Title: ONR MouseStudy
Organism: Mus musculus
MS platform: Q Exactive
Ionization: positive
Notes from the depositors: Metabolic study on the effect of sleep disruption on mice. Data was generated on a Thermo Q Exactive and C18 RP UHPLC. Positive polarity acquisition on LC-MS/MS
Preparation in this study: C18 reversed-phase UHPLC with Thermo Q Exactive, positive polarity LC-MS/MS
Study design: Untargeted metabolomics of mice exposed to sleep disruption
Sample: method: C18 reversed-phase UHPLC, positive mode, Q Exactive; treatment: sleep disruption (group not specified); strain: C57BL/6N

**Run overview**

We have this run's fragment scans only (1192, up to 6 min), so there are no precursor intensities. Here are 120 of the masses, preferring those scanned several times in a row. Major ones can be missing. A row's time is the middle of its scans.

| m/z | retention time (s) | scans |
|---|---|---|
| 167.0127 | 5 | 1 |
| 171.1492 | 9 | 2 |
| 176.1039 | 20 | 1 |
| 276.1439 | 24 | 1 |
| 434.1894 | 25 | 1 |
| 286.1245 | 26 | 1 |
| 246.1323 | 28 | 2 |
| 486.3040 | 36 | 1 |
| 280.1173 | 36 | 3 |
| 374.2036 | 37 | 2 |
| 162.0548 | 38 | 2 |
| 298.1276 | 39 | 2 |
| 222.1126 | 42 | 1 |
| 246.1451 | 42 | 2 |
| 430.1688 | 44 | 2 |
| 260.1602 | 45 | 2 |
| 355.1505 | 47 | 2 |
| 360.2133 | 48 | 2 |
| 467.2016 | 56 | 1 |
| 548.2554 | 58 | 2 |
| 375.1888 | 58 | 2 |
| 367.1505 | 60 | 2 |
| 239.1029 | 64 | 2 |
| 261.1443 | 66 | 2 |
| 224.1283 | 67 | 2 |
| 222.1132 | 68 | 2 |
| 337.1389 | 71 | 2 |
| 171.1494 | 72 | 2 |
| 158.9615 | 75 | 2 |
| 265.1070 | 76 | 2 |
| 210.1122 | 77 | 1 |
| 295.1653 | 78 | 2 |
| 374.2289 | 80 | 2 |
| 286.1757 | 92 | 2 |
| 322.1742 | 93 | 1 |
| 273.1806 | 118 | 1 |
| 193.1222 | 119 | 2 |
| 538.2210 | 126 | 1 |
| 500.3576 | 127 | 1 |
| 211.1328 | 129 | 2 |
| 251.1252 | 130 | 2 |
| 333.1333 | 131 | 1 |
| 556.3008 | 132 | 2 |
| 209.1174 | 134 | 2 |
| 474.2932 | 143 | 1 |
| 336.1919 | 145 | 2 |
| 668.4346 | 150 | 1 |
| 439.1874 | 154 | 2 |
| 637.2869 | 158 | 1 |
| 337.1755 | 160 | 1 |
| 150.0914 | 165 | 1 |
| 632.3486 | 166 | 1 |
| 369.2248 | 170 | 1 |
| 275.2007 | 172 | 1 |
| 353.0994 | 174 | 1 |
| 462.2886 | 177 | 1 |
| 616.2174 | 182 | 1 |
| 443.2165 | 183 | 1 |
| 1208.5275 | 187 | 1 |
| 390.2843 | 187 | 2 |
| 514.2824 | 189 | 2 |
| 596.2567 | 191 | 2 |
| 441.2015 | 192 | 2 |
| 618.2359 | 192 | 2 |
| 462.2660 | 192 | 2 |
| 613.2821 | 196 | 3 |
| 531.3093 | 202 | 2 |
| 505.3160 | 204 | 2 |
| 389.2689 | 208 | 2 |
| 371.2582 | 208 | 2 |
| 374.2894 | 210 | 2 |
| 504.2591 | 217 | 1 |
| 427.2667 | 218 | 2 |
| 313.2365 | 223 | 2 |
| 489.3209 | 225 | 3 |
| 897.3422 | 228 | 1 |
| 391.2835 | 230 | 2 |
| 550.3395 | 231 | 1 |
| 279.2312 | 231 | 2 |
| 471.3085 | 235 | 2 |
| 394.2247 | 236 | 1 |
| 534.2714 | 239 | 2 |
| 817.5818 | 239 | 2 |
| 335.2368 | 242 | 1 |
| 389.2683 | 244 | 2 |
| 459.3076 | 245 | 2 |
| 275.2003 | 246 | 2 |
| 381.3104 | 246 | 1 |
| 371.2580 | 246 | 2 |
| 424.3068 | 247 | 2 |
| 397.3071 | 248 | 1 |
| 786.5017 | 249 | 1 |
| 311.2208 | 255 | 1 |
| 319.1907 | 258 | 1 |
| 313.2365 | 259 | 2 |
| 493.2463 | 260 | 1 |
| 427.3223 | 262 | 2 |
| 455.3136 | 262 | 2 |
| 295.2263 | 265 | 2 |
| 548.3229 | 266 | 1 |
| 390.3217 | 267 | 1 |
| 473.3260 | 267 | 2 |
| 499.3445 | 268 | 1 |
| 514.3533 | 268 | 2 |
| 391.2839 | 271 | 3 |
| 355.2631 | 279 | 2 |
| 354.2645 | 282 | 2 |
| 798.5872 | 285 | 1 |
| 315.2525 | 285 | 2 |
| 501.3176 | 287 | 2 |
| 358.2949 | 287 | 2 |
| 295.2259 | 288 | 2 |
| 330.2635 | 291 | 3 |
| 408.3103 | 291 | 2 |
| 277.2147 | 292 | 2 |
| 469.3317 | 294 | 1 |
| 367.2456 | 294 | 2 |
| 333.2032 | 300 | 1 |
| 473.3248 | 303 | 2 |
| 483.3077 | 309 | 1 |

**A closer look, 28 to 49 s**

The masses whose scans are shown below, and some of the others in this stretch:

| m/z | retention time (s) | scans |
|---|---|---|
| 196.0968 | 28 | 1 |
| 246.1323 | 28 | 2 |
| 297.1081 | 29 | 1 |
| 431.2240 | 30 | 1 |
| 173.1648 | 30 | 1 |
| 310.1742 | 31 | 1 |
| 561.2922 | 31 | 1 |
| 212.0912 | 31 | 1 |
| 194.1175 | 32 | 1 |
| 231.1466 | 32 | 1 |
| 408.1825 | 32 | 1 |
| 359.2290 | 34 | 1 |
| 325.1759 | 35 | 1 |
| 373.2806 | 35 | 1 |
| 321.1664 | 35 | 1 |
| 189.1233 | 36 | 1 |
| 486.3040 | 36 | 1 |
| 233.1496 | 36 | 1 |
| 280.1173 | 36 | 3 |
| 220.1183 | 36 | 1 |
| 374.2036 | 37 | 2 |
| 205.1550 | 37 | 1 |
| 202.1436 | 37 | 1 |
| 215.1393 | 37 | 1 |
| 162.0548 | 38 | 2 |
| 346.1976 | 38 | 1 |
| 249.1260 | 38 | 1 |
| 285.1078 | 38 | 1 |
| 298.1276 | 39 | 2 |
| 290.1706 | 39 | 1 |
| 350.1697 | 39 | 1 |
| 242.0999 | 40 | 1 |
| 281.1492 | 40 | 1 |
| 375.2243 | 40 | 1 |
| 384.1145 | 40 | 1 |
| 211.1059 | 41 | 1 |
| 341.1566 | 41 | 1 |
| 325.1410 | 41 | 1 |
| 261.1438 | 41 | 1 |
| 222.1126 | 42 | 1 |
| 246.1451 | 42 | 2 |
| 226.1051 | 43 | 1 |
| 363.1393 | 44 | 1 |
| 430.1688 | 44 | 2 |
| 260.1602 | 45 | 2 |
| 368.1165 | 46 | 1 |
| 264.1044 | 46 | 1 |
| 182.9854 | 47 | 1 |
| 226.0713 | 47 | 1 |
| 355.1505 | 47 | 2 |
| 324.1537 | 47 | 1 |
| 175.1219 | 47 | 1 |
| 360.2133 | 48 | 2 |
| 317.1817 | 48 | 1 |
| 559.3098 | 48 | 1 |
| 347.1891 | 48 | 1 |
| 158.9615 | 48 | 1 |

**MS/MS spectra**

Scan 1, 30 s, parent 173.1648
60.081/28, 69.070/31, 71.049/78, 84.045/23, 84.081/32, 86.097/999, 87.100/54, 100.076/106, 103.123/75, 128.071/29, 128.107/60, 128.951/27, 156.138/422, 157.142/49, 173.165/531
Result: Ion C9H21N2O+, likely [M+H]+ of C9H20N2O; structure open. Class: Carboximidic acids and derivatives.
Fragment ions:
173.165 C9H21N2O+ precursor
156.138 C9H18NO+ loss of NH3
128.107 C7H14NO+ loss of C2H7N
103.123 C5H15N2+ loss of C4H6O
100.076 C5H10NO+ loss of C4H11N
86.097 C5H12N+ loss of C4H9NO
71.049 C4H7O+
Possible structures for C9H20N2O [M+H]+ (probability):
N-(5-aminopentyl)butanamide, CCCC(=O)NCCCCCN (in silico): 11%
N-(5-aminopentyl)-2-methylpropanamide, CC(C)C(=O)NCCCCCN: 5%
other: 84%

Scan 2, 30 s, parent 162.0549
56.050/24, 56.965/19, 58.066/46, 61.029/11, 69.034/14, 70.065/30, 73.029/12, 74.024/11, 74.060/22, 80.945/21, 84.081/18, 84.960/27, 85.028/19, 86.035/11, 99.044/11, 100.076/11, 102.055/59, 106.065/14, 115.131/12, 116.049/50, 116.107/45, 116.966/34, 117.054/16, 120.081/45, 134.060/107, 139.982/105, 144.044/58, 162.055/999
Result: Composition C9H8NO2+; not identified further.

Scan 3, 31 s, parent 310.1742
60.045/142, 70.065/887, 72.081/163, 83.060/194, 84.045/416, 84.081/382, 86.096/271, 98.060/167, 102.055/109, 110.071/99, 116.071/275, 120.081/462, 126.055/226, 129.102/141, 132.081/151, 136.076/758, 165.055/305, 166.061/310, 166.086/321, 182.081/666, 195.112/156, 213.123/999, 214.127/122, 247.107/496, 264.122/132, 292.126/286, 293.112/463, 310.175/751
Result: [M+H]+ of C15H23N3O4; a weak lead is Pro-Pro-Pro, O=C(O)C1CCCN1C(=O)C1CCCN1C(=O)C1CCCN1 or something close to it. Class: Polypeptides.
Fragment ions:
310.175 C15H24N3O4+ precursor
264.122 C14H18NO4+ loss of CH6N2
247.107 C13H15N2O3+
213.123 C10H17N2O3+ loss of C5H7NO
195.112 C10H15N2O2+
182.081 C9H12NO3+
166.086 C9H12NO2+
166.061 C7H8N3O2+
165.055 C9H9O3+
136.076 C8H10NO+
132.081 C9H10N+
129.102 C6H13N2O+
126.055 C6H8NO2+
120.081 C8H10N+
116.071 C5H10NO2+
110.071 C5H8N3+
102.055 C4H8NO2+
98.060 C5H8NO+
86.096 C5H12N+
84.081 C5H10N+
84.045 C4H6NO+
83.060 C4H7N2+
72.081 C4H10N+
70.065 C4H8N+
60.045 C2H6NO+

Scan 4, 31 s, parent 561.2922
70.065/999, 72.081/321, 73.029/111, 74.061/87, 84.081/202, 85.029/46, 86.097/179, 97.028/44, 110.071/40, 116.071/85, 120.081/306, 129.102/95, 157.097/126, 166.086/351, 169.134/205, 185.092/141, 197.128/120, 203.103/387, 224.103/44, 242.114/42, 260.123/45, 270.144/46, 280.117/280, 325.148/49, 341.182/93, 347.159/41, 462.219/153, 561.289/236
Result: Low-mass fragments fit 169.134 C9H17N2O+, 129.102 C6H13N2O+, 120.081 C8H10N+, 116.071 C5H10NO2+, 86.097 C5H12N+, 84.081 C5H10N+, 74.061 C3H8NO+, 73.029 C3H5O2+, 72.081 C4H10N+, 70.065 C4H8N+. Possible markers: 120.081 (phenylalanine immonium), 86.097 (leucine or isoleucine immonium), 84.081 (lysine or pipecolate immonium). No formula scored well. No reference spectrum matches.

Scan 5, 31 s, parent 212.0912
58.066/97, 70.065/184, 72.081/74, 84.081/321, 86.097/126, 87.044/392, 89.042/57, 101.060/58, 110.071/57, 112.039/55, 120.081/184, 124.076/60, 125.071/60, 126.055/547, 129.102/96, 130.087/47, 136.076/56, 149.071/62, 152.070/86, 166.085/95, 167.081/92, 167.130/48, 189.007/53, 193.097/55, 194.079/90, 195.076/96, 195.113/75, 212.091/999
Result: Ion C10H14NO4+, likely [M+H]+ of C10H13NO4; structure open.
Fragment ions:
212.091 C10H14NO4+ precursor
152.070 C8H10NO2+ loss of C2H4O2
136.076 C8H10NO+ loss of C2H4O3
130.087 C6H12NO2+ loss of C4H2O2
126.055 C6H8NO2+ loss of C4H6O2
124.076 C7H10NO+ loss of C3H4O3
120.081 C8H10N+ loss of C2H4O4
112.039 C5H6NO2+
101.060 C5H9O2+
87.044 C4H7O2+
84.081 C5H10N+
72.081 C4H10N+
70.065 C4H8N+
58.066 C3H8N+

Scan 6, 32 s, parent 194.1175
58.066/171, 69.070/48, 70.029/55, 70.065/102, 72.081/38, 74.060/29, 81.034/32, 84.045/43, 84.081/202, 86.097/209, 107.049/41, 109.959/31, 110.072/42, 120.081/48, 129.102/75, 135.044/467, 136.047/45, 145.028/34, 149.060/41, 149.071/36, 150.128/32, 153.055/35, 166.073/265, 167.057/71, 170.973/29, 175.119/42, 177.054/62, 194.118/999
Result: Ion C11H16NO2+, likely [M+H]+ of C11H15NO2; structure open.
Fragment ions:
194.118 C11H16NO2+ precursor
150.128 C10H16N+ loss of CO2
149.060 C9H9O2+ loss of C2H7N
135.044 C8H7O2+ loss of C3H9N
120.081 C8H10N+ loss of C3H6O2
107.049 C7H7O+ loss of C4H9NO
86.097 C5H12N+
84.081 C5H10N+
84.045 C4H6NO+
81.034 C5H5O+
74.060 C3H8NO+
72.081 C4H10N+
70.065 C4H8N+
70.029 C3H4NO+
69.070 C5H9+
58.066 C3H8N+

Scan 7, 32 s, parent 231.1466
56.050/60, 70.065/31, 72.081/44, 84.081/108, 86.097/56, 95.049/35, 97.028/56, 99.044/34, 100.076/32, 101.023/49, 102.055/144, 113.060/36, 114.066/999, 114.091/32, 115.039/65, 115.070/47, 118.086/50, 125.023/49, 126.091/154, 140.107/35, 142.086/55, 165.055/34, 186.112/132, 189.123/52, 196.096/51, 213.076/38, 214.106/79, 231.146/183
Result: Ion C9H19N4O3+, likely [M+H]+ of C9H18N4O3; structure open. Class: Carboxylic acids and derivatives. This scan alone may not settle the call.
Fragment ions:
231.146 C9H19N4O3+ precursor
189.123 C8H17N2O3+ loss of CH2N2
142.086 C7H12NO2+ loss of C2H7N3O
126.091 C7H12NO+
125.023 C6H5O3+
118.086 C5H12NO2+
115.039 C5H7O3+
114.066 C4H8N3O+
102.055 C4H8NO2+
101.023 C4H5O3+
97.028 C5H5O2+
86.097 C5H12N+
84.081 C5H10N+
72.081 C4H10N+
56.050 C3H6N+

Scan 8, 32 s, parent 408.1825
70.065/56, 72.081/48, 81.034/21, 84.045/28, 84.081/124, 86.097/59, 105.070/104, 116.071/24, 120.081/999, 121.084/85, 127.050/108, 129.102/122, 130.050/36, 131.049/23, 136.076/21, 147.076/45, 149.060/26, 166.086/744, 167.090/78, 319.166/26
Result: Low-mass fragments fit 127.050 C5H7N2O2+, 120.081 C8H10N+, 105.070 C8H9+, 86.097 C5H12N+, 84.081 C5H10N+, 70.065 C4H8N+. Possible markers: 120.081 (phenylalanine immonium). No formula scored well. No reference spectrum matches.

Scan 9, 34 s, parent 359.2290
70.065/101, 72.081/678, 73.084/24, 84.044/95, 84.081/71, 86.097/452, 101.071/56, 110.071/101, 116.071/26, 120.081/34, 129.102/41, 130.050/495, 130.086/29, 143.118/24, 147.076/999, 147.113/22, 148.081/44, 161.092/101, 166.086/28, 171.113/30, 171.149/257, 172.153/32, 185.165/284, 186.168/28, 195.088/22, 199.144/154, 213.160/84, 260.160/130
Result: Ion C16H31N4O5+, likely [M+H]+ of C16H30N4O5; structure open. Class: Polypeptides.
Fragment ions:
260.160 C11H22N3O4+ loss of C5H9NO
213.160 C11H21N2O2+
199.144 C10H19N2O2+
185.165 C10H21N2O+
171.149 C9H19N2O+
161.092 C6H13N2O3+
147.076 C5H11N2O3+
130.050 C5H8NO3+
129.102 C6H13N2O+
110.071 C5H8N3+
101.071 C4H9N2O+
86.097 C5H12N+
84.081 C5H10N+
84.044 C4H6NO+
72.081 C4H10N+
70.065 C4H8N+
Possible structures for C16H30N4O5 [M+H]+ (probability):
Val-Leu-Gln, CC(C)CC(NC(=O)C(N)C(C)C)C(=O)NC(CCC(N)=O)C(=O)O: 21%
Val-Ile-Gln, CCC(C)C(NC(=O)C(N)C(C)C)C(=O)NC(CCC(N)=O)C(=O)O: 12%
other: 67%

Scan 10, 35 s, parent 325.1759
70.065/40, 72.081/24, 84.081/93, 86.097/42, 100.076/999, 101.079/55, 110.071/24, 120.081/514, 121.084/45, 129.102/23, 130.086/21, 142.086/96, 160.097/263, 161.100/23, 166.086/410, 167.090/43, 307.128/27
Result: Best ion formula, uncertain: C16H25N2O5+. This ion alone may not settle the call.
Fragment ions:
166.086 C9H12NO2+
160.097 C7H14NO3+
142.086 C7H12NO2+
120.081 C8H10N+
100.076 C5H10NO+
86.097 C5H12N+
84.081 C5H10N+
70.065 C4H8N+

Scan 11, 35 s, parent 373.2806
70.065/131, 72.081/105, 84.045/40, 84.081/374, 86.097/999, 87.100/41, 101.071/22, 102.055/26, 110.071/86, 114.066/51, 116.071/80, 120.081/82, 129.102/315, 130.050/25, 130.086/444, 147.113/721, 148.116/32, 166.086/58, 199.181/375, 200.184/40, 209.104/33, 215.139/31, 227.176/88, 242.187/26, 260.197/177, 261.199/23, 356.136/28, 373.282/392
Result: Putatively isoleucylisoleucyllysine (C18H36N4O4, [M+H]+): CCC(C)C(N)C(=O)NC(C(=O)NC(CCCCN)C(=O)O)C(C)CC Stereochemistry is not determined. Compound class: Organic Polymers > Polypeptides.
Fragment ions:
373.282 C18H37N4O4+ precursor
260.197 C12H26N3O3+
242.187 C12H24N3O2+
227.176 C12H23N2O2+
199.181 C11H23N2O+
147.113 C6H15N2O2+
130.086 C6H12NO2+
130.050 C5H8NO3+
129.102 C6H13N2O+
120.081 C8H10N+
116.071 C5H10NO2+
114.066 C4H8N3O+
110.071 C5H8N3+
102.055 C4H8NO2+
86.097 C5H12N+
84.081 C5H10N+
84.045 C4H6NO+
72.081 C4H10N+
70.065 C4H8N+

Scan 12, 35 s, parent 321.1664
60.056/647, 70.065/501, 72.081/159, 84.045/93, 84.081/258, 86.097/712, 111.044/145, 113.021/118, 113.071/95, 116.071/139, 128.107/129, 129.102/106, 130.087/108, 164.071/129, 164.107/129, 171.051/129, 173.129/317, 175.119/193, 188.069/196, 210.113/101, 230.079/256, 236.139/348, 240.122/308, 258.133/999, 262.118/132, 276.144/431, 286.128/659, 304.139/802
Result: Best ion formula, uncertain: C13H25N2O7+. This scan alone may not settle the call.
Fragment ions:
304.139 C13H22NO7+ loss of NH3
286.128 C13H20NO6+ loss of H2O + NH3
276.144 C12H22NO6+ loss of CH3NO
258.133 C12H20NO5+ loss of CH5NO2
240.122 C12H18NO4+
230.079 C10H14O6+•
210.113 C11H16NO3+
173.129 C8H17N2O2+
171.051 C4H11O7+
164.107 C10H14NO+
164.071 C9H10NO2+
130.087 C6H12NO2+
129.102 C6H13N2O+
128.107 C7H14NO+
116.071 C5H10NO2+
113.071 C5H9N2O+
111.044 C6H7O2+
86.097 C5H12N+
84.081 C5H10N+
84.045 C4H6NO+
72.081 C4H10N+
70.065 C4H8N+

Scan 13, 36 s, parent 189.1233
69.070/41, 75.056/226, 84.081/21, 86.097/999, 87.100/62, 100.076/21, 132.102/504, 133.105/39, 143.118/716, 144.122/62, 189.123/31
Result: Ion C8H17N2O3+, likely [M+H]+ of C8H16N2O3; structure open. Class: Carboxylic acids and derivatives.
Fragment ions:
189.123 C8H17N2O3+ precursor
143.118 C7H15N2O+ loss of CH2O2
132.102 C6H14NO2+ loss of C2H3NO
86.097 C5H12N+
75.056 C2H7N2O+
69.070 C5H9+
Possible structures for C8H16N2O3 [M+H]+ (probability):
Gly-Ile, CCC(C)C(NC(=O)CN)C(=O)O: 15%
Gly-Leu, CC(C)CC(NC(=O)CN)C(=O)O: 12%
other: 73%

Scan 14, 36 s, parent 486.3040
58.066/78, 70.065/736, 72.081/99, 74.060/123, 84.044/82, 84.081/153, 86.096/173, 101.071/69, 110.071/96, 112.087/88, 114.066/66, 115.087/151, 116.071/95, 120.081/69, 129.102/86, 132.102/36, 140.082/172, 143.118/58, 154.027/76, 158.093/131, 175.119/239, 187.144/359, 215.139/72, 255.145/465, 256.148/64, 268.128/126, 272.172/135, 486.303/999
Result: Ion C21H40N7O6+, likely [M+H]+ of C21H39N7O6; structure open. This scan alone may not settle the call.
Fragment ions:
486.303 C21H40N7O6+ precursor
272.172 C11H22N5O3+
255.145 C11H19N4O3+
215.139 C10H19N2O3+
187.144 C9H19N2O2+
175.119 C6H15N4O2+
158.093 C6H12N3O2+
143.118 C7H15N2O+
140.082 C6H10N3O+
132.102 C6H14NO2+
129.102 C6H13N2O+
120.081 C8H10N+
116.071 C5H10NO2+
115.087 C5H11N2O+
114.066 C4H8N3O+
112.087 C5H10N3+
110.071 C5H8N3+
101.071 C4H9N2O+
86.096 C5H12N+
84.081 C5H10N+
84.044 C4H6NO+
74.060 C3H8NO+
72.081 C4H10N+
70.065 C4H8N+
58.066 C3H8N+

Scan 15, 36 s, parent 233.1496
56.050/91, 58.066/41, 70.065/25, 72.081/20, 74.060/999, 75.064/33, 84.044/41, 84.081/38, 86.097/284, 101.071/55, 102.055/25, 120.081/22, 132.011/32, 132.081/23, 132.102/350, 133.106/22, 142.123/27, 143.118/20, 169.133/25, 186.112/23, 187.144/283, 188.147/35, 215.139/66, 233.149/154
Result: Ion C10H21N2O4+, likely [M+H]+ of C10H20N2O4; structure open. Class: Carboxylic acids and derivatives.
Fragment ions:
233.149 C10H21N2O4+ precursor
215.139 C10H19N2O3+ loss of H2O
187.144 C9H19N2O2+ loss of CH2O2
132.102 C6H14NO2+
101.071 C4H9N2O+
86.097 C5H12N+
84.044 C4H6NO+
74.060 C3H8NO+
58.066 C3H8N+
56.050 C3H6N+

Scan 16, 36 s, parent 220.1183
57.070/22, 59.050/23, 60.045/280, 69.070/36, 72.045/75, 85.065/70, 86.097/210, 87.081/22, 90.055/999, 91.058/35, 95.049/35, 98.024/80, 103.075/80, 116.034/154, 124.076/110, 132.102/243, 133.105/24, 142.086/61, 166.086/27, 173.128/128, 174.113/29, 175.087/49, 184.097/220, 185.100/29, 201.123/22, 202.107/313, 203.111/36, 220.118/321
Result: C9H17NO5, [M+H]+: pantothenic acid or an isomer (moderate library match). CC(C)(CO)C(O)C(=O)NCCC(=O)O. Class: Organic oxygen compounds / Organooxygen compounds.
Fragment ions:
220.118 C9H18NO5+ precursor
202.107 C9H16NO4+ loss of H2O
184.097 C9H14NO3+ loss of 2 H2O
174.113 C8H16NO3+ loss of CH2O2
166.086 C9H12NO2+ loss of 3 H2O
142.086 C7H12NO2+ loss of C2H6O3
124.076 C7H10NO+
116.034 C4H6NO3+
103.075 C5H11O2+
98.024 C4H4NO2+
95.049 C6H7O+
90.055 C3H8NO2+
87.081 C5H11O+
86.097 C5H12N+
85.065 C5H9O+
72.045 C3H6NO+
69.070 C5H9+
59.050 C3H7O+
57.070 C4H9+

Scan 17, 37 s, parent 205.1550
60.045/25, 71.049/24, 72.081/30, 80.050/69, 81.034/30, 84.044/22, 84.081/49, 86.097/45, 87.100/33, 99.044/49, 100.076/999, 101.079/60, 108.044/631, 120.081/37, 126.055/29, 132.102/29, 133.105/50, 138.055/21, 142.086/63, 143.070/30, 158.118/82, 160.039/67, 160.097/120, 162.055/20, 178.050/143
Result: Best ion formula, uncertain: C9H21N2O3+. The call may need more than this one scan.
Fragment ions:
160.097 C7H14NO3+ loss of C2H7N
158.118 C8H16NO2+ loss of CH5NO
142.086 C7H12NO2+
108.044 C6H6NO+
100.076 C5H10NO+
99.044 C5H7O2+
86.097 C5H12N+
84.081 C5H10N+
80.050 C5H6N+

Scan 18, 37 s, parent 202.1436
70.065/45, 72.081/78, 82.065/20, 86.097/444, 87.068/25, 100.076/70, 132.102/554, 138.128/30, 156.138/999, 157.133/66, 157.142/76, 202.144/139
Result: Ion C10H20NO3+, likely [M+H]+ of C10H19NO3; structure open. Class: Carboxylic acids and derivatives.
Fragment ions:
202.144 C10H20NO3+ precursor
156.138 C9H18NO+ loss of CH2O2
132.102 C6H14NO2+ loss of C4H6O
100.076 C5H10NO+
86.097 C5H12N+
72.081 C4H10N+
70.065 C4H8N+

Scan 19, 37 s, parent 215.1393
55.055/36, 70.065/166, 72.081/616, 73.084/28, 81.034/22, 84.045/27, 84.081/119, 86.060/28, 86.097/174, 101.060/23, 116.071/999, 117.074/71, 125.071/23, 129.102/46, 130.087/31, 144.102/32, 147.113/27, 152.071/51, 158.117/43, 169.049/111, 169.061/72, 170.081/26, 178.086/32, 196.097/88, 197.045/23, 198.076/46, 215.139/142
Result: Appears at about the same time as scan 15, and the two masses fit one molecule, C10H20N2O4, as [M+H]+ there and [M+H-H2O]+ here. From this scan alone: C10H18N2O3, [M+H]+: Valylproline or an isomer (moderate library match). CC(C)C(N)C(=O)N1CCCC1C(=O)O. (Organic acids and derivatives / Carboxylic acids and derivatives).
Fragment ions:
215.139 C10H19N2O3+ precursor
170.081 C8H12NO3+ loss of C2H7N
152.071 C8H10NO2+
147.113 C6H15N2O2+ loss of C4H4O
130.087 C6H12NO2+ loss of C4H7NO
129.102 C6H13N2O+ loss of C4H6O2
125.071 C6H9N2O+ loss of C4H10O2
116.071 C5H10NO2+ loss of C5H9NO
86.097 C5H12N+
84.081 C5H10N+
84.045 C4H6NO+
72.081 C4H10N+
70.065 C4H8N+
55.055 C4H7+

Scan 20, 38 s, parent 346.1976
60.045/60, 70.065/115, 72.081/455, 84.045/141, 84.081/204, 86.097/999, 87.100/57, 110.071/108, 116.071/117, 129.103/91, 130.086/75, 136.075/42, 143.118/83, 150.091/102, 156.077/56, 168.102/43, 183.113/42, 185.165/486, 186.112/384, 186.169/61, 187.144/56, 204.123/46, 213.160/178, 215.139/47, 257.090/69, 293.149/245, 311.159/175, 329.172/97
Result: Ion C15H28N3O6+, likely [M+H]+ of C15H27N3O6; structure open. Class: Polypeptides.
Fragment ions:
329.172 C15H25N2O6+ loss of NH3
311.159 C15H23N2O5+ loss of H2O + NH3
293.149 C15H21N2O4+ loss of 2 H2O + NH3
215.139 C10H19N2O3+
213.160 C11H21N2O2+
204.123 C9H18NO4+
187.144 C9H19N2O2+
186.112 C9H16NO3+
185.165 C10H21N2O+
183.113 C9H15N2O2+
168.102 C9H14NO2+
156.077 C6H10N3O2+
150.091 C9H12NO+
143.118 C7H15N2O+
136.075 C8H10NO+
130.086 C6H12NO2+
129.103 C6H13N2O+
116.071 C5H10NO2+
110.071 C5H8N3+
86.097 C5H12N+
84.081 C5H10N+
84.045 C4H6NO+
72.081 C4H10N+
70.065 C4H8N+
60.045 C2H6NO+
Possible structures for C15H27N3O6 [M+H]+ (probability):
Val-Leu-Asp, CC(C)CC(NC(=O)C(N)C(C)C)C(=O)NC(CC(=O)O)C(=O)O: 7%
Val-Ile-Asp, CCC(C)C(NC(=O)C(N)C(C)C)C(=O)NC(CC(=O)O)C(=O)O: 4%
other: 89%

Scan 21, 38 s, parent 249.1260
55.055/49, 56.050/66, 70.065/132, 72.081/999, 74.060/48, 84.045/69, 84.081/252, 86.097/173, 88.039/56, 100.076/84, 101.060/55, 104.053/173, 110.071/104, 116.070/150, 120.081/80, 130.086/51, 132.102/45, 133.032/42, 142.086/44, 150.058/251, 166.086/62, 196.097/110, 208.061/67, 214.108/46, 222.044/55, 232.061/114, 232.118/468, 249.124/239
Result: Ion C10H21N2O3S+, likely [M+H]+ of C10H20N2O3S; structure open. Class: Carboxylic acids and derivatives.
Fragment ions:
249.124 C10H21N2O3S+ precursor
166.086 C9H12NO2+
150.058 C5H12NO2S+ loss of C5H9NO
142.086 C7H12NO2+
133.032 C5H9O2S+
132.102 C6H14NO2+
130.086 C6H12NO2+
120.081 C8H10N+
116.070 C5H10NO2+
104.053 C4H10NS+
101.060 C5H9O2+
100.076 C5H10NO+
88.039 C3H6NO2+
86.097 C5H12N+
84.081 C5H10N+
84.045 C4H6NO+
74.060 C3H8NO+
72.081 C4H10N+
70.065 C4H8N+
56.050 C3H6N+
55.055 C4H7+
Possible structures for C10H20N2O3S [M+H]+ (probability):
CSCCC(NC(=O)C(N)C(C)C)C(=O)O: 12%
other: 88%

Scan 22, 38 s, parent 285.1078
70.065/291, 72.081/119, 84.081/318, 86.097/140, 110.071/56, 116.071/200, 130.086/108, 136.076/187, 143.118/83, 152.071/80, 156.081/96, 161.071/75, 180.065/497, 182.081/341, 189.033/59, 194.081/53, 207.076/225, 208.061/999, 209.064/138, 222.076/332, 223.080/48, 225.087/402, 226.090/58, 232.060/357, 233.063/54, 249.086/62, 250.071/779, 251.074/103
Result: Composition C12H17N2O6+; not identified further.
Fragment ions:
250.071 C12H12NO5+ loss of H2O + NH3
249.086 C12H13N2O4+ loss of 2 H2O
232.060 C12H10NO4+ loss of 2 H2O + NH3
225.087 C10H13N2O4+ loss of C2H4O2
222.076 C11H12NO4+ loss of CH5NO2
208.061 C10H10NO4+ loss of C2H7NO2
207.076 C10H11N2O3+ loss of C2H6O3
194.081 C10H12NO3+ loss of C2H5NO3
182.081 C9H12NO3+
180.065 C9H10NO3+
161.071 C9H9N2O+
156.081 C11H10N+
152.071 C8H10NO2+
136.076 C8H10NO+
130.086 C6H12NO2+
116.071 C5H10NO2+
86.097 C5H12N+
84.081 C5H10N+
72.081 C4H10N+
70.065 C4H8N+

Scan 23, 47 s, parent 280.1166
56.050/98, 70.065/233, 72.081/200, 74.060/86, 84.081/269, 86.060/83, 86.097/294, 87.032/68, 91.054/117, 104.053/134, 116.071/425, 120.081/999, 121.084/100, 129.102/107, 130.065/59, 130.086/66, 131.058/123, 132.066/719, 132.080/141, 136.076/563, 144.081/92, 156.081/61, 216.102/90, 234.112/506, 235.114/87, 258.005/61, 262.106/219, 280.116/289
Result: Best ion formula, uncertain: C14H18NO5+.
Fragment ions:
280.116 C14H18NO5+ precursor
262.106 C14H16NO4+ loss of H2O
234.112 C13H16NO3+ loss of CH2O2
216.102 C13H14NO2+ loss of CH2O2 + H2O
156.081 C11H10N+
144.081 C10H10N+
136.076 C8H10NO+
132.080 C9H10N+
132.066 C5H10NO3+
130.086 C6H12NO2+
130.065 C9H8N+
120.081 C8H10N+
116.071 C5H10NO2+
91.054 C7H7+
86.097 C5H12N+
86.060 C4H8NO+
84.081 C5H10N+
74.060 C3H8NO+
72.081 C4H10N+
70.065 C4H8N+
56.050 C3H6N+

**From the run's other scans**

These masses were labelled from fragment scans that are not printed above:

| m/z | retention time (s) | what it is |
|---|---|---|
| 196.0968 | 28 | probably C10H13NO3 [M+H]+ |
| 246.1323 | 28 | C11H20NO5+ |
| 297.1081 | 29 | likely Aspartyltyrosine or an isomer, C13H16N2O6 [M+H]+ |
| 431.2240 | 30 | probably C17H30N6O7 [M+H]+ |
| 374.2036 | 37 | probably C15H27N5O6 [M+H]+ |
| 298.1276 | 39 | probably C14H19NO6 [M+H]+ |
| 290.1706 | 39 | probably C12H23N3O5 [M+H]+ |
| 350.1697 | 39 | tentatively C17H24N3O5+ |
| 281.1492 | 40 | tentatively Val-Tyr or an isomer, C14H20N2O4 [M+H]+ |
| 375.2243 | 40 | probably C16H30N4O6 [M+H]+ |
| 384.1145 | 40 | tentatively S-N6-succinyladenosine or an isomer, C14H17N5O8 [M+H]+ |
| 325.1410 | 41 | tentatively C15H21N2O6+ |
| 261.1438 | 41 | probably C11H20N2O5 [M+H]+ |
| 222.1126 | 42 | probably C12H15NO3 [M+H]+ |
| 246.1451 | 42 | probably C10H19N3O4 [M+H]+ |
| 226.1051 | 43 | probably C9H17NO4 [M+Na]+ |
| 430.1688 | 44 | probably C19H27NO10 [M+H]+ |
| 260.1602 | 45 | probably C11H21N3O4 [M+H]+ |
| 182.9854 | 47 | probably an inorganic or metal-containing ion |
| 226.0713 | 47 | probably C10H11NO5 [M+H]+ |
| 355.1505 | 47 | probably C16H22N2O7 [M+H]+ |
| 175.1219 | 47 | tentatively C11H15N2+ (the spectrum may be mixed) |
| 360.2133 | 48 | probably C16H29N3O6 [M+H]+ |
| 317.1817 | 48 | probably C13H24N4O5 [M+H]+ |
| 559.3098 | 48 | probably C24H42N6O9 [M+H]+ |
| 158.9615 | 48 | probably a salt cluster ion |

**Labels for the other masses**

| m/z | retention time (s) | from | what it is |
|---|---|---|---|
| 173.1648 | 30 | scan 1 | probably C9H20N2O [M+H]+ |
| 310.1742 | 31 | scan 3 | tentatively Pro-Pro-Pro or an isomer, C15H23N3O4 [M+H]+ |
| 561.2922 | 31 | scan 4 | not assigned |
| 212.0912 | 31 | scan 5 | probably C10H13NO4 [M+H]+ |
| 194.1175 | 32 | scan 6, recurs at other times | probably C11H15NO2 [M+H]+ (perhaps background, or a peak's tail) |
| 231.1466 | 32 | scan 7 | probably C9H18N4O3 [M+H]+ |
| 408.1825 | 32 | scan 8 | not assigned |
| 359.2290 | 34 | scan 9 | probably C16H30N4O5 [M+H]+ |
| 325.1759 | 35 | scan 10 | tentatively C16H25N2O5+ |
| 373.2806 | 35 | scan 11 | putatively isoleucylisoleucyllysine or an isomer, C18H36N4O4 [M+H]+ |
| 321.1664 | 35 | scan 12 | tentatively C13H25N2O7+ |
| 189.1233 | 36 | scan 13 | probably C8H16N2O3 [M+H]+ |
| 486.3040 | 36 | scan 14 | probably C21H39N7O6 [M+H]+ |
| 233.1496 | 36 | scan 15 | probably C10H20N2O4 [M+H]+ |
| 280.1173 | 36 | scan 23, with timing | probably [M+H-H2O]+ of the molecule that gives 298.1276 (C14H19NO6) |
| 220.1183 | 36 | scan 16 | tentatively pantothenic acid or an isomer, C9H17NO5 [M+H]+ |
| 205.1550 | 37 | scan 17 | tentatively C9H21N2O3+ |
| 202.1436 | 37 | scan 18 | probably C10H19NO3 [M+H]+ |
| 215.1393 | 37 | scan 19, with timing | tentatively Valylproline or an isomer, C10H18N2O3 [M+H]+, though it may just be [M+H-H2O]+ of the molecule that gives 233.1496 (C10H20N2O4) |
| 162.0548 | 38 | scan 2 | probably C9H8NO2+ |
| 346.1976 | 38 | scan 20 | probably C15H27N3O6 [M+H]+ |
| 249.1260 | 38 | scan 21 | probably C10H20N2O3S [M+H]+ |
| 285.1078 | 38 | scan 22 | C12H17N2O6+ |
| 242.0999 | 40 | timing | probably [M+Na]+ of the molecule that gives 220.1183 (tentatively pantothenic acid or an isomer) |
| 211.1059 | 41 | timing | probably [M+Na]+ of the molecule that gives 189.1233 (C8H16N2O3) |
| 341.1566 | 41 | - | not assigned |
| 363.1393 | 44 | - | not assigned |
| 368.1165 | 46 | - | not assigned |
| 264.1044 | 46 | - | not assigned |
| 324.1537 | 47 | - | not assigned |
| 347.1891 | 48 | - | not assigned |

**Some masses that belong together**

- At 36 s, 2 masses probably come from one molecule, C8H16N2O3: 189.1233 [M+H]+ and 211.1059 [M+Na]+.
- At 36 s, 2 masses probably come from one molecule, tentatively pantothenic acid or an isomer (C9H17NO5): 220.1183 [M+H]+ and 242.0999 [M+Na]+.
- At 39 s, 2 masses probably come from one molecule, C14H19NO6: 298.1276 [M+H]+ and 280.1173 [M+H-H2O]+.